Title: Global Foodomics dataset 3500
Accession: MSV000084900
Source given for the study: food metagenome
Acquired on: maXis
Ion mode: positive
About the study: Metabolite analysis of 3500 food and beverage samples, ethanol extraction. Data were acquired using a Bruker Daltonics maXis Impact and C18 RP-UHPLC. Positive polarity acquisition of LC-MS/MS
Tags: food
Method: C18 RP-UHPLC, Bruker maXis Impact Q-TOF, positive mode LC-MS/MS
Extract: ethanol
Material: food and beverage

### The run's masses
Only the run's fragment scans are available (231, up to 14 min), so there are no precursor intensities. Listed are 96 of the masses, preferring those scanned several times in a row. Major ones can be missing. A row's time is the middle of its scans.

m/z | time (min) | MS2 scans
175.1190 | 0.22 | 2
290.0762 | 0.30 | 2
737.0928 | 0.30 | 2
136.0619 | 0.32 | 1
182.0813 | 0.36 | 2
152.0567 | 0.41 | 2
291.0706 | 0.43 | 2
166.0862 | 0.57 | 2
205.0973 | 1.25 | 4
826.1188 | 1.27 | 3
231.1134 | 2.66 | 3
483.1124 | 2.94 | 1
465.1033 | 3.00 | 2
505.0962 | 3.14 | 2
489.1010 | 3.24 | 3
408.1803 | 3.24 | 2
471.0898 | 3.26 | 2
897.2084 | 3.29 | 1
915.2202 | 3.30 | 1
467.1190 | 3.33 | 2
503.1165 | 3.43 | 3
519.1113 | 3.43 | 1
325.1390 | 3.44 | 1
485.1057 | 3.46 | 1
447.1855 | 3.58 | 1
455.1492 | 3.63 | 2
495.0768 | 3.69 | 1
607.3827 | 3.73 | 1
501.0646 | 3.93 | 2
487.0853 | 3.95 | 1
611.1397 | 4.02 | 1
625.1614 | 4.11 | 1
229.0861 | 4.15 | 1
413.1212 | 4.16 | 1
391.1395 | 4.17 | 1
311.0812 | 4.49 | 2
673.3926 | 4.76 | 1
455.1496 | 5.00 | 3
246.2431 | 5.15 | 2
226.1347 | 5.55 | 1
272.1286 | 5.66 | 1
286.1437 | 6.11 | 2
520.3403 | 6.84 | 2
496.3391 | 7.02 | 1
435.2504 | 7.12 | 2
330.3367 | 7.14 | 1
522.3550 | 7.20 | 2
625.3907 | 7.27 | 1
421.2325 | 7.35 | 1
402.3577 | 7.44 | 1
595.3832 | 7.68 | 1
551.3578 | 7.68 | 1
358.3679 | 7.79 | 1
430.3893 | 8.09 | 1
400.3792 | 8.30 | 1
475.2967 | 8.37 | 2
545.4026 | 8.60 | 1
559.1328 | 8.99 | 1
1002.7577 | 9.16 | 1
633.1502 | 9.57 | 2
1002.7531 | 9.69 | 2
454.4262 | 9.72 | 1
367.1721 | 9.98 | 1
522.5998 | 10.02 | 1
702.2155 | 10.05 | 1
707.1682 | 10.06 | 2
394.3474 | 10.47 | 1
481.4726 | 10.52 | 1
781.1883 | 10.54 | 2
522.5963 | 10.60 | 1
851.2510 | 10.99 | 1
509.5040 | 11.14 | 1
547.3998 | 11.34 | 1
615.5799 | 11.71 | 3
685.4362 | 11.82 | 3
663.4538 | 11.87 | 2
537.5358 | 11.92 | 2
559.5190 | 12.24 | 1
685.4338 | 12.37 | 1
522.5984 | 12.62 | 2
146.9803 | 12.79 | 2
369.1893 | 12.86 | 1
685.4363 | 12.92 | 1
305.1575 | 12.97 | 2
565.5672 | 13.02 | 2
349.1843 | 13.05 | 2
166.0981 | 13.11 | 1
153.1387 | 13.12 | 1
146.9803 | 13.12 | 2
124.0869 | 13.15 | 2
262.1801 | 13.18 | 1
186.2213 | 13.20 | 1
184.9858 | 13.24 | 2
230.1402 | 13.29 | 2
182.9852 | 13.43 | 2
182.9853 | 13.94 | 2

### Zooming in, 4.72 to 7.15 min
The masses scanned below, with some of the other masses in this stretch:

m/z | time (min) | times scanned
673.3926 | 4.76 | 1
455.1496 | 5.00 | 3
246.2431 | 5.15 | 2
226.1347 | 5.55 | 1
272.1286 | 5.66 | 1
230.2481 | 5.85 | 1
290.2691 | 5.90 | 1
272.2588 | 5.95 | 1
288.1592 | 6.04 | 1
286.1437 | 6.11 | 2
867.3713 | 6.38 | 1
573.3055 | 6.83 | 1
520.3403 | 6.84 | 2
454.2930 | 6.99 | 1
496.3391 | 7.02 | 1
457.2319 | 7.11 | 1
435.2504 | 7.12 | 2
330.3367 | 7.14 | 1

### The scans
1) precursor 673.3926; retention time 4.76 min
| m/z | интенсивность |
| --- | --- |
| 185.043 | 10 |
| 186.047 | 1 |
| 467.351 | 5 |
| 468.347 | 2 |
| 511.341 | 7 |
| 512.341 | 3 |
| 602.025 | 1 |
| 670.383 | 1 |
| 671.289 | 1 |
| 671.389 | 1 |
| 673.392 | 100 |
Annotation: Likely formula C36H58O10 ([M+Na]+, ion C36H58NaO10+). (p = 0.78). Likely class: Prenol lipids. This scan alone may not settle the call.
Fragment ions:
- 185.043 C8H9O5+
Ranked candidates for C36H58O10 [M+Na]+:
- Rosamultin, CC1CCC2(C(=O)OC3OC(CO)C(O)C(O)C3O)CCC3(C)C(=CCC4C5(C)CC(O)C(O)C(C)(C)C5CCC43C)C2C1(C)O: 20%
- Arjunglucoside II, CC1(C)CCC2(C(=O)OC3OC(CO)C(O)C(O)C3O)CCC3(C)C(=CCC4C5(C)CC(O)C(O)C(C)(CO)C5CCC43C)C2C1: 8%
- Pedunculoside, CC1CCC2(C(=O)OC3OC(CO)C(O)C(O)C3O)CCC3(C)C(=CCC4C5(C)CCC(O)C(C)(CO)C5CCC43C)C2C1(C)O: 7%
- CC1C(CO)CCC2(C(=O)OC3OC(CO)C(O)C(O)C3O)CCC3(C)C(=CCC4C5(C)CC(O)C(O)C(C)(C)C5CCC43C)C12: 6%
- CC1(C)CCC2(C(=O)OC3OC(CO)C(O)C(O)C3O)CCC3(C)C(=CCC4C5(C)CC(O)C(O)C(C)(C)C5CCC43C)C2C1O: 6%
- none of these: 53%

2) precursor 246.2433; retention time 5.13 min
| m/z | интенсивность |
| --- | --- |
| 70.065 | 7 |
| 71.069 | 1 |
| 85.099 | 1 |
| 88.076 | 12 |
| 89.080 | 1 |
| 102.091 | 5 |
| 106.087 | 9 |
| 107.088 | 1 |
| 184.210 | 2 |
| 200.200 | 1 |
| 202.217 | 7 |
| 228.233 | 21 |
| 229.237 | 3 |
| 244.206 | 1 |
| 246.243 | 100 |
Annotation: The ion is C14H32NO2+. (p = 1.00).
Fragment ions:
- 246.243 C14H32NO2+ (precursor)
- 228.233 C14H30NO+ (H2O lost)
- 202.217 C12H28NO+ (C2H4O lost)

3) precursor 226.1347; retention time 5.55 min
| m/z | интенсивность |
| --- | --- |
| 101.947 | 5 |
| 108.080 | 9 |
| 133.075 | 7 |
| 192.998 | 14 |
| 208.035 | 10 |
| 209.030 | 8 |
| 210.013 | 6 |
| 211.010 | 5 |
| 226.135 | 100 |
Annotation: Best ion formula, uncertain: C14H16N3+.

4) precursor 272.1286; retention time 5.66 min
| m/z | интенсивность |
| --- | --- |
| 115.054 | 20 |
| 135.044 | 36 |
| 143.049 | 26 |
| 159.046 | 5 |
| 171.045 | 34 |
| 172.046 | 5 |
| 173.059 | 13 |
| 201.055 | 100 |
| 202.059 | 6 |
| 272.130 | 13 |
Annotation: [M+H]+ of Piperyline (C16H17NO3); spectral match. O=C(C=CC=Cc1ccc2c(c1)OCO2)N1CCCC1. (Organoheterocyclic compounds / Benzodioxoles).
Fragment ions:
- 272.130 C16H18NO3+ (precursor)
- 201.055 C12H9O3+ (C4H9N lost)
- 173.059 C11H9O2+ (C5H9NO lost)
- 171.045 C11H7O2+ (C5H11NO lost)
- 143.049 C10H7O+ (C6H11NO2 lost)
- 135.044 C8H7O2+ (C8H11NO lost)
- 115.054 C9H7+ (C7H11NO3 lost)

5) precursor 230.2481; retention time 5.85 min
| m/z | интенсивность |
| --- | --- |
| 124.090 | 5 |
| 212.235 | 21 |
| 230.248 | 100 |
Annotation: The ion is C14H32NO+. This scan alone may not settle the call.

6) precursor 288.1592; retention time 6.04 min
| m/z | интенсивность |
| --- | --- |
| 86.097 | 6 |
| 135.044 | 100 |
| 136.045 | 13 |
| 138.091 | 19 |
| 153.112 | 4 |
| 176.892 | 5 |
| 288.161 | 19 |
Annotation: Likely Piperanine, O=C(C=CCCc1ccc2c(c1)OCO2)N1CCCCC1 (C17H21NO3, [M+H]+). (p = 0.84). Likely class: Benzodioxoles.
Fragment ions:
- 288.161 C17H22NO3+ (precursor)
- 138.091 C8H12NO+ (C9H10O2 lost)
- 135.044 C8H7O2+ methylenedioxybenzyl or methoxybenzoyl
- 86.097 C5H12N+
Ranked candidates for C17H21NO3 [M+H]+:
- Piperanine, O=C(C=CCCc1ccc2c(c1)OCO2)N1CCCCC1: 84%
- none of these: 16%

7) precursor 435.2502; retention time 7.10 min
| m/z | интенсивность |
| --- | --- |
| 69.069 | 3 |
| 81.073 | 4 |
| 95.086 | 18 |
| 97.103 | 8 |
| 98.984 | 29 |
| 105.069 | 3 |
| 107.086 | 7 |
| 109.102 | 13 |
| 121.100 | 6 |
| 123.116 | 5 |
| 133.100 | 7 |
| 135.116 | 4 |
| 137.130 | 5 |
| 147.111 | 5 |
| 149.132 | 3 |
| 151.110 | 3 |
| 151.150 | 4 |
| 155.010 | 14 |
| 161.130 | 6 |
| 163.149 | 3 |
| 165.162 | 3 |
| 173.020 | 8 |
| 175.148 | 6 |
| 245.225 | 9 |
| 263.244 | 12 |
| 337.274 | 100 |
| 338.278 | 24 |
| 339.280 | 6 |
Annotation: Likely the lipid LPA 18:2 (C21H39O7P, [M+H]+). Another ion of the same compound would help confirm this. (p = 0.77).
Fragment ions:
- 337.274 C21H37O3+ (H3PO4 lost)
- 245.225 C18H29+
- 175.148 C13H19+
- 173.020 C3H10O6P+
- 155.010 C3H8O5P+
- 135.116 C10H15+
- 123.116 C9H15+
- 121.100 C9H13+
- 107.086 C8H11+
- 98.984 H4O4P+
- 95.086 C7H11+

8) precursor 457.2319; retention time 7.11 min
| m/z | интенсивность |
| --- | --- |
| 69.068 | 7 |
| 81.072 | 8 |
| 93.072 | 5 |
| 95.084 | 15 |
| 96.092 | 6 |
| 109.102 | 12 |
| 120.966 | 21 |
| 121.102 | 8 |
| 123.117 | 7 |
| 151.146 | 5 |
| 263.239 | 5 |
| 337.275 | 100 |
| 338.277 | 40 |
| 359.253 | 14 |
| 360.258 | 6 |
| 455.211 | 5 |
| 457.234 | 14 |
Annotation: Appears at about the same time as scan 7, and the two masses fit one molecule, C21H39O7P, as [M+H]+ there and [M+Na]+ here. That would make the ion C21H39NaO7P+.

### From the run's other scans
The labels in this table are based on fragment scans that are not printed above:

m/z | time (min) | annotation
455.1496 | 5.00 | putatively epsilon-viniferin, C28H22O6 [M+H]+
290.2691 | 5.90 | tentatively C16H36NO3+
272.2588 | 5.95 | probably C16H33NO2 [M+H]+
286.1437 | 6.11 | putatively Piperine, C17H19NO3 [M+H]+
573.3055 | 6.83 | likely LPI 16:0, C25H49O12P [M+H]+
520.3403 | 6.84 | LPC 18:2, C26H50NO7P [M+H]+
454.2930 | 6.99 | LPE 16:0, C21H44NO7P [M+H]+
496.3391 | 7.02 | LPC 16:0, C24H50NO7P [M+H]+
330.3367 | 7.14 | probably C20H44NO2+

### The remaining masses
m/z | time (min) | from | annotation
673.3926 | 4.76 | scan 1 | probably C36H58O10 [M+Na]+
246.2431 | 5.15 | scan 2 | C14H32NO2+
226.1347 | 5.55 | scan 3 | tentatively C14H16N3+
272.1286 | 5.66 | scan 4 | putatively Piperyline, C16H17NO3 [M+H]+
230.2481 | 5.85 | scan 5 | probably C14H32NO+
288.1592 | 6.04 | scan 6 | likely Piperanine, C17H21NO3 [M+H]+
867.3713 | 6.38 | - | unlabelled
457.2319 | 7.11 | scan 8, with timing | probably [M+Na]+ of the molecule that gives 435.2504 (likely LPA 18:2)
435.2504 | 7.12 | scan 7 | likely LPA 18:2, C21H39O7P [M+H]+

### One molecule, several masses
- At 7.12 min, 2 masses probably come from one molecule, likely LPA 18:2 (C21H39O7P): 435.2504 [M+H]+ and 457.2319 [M+Na]+.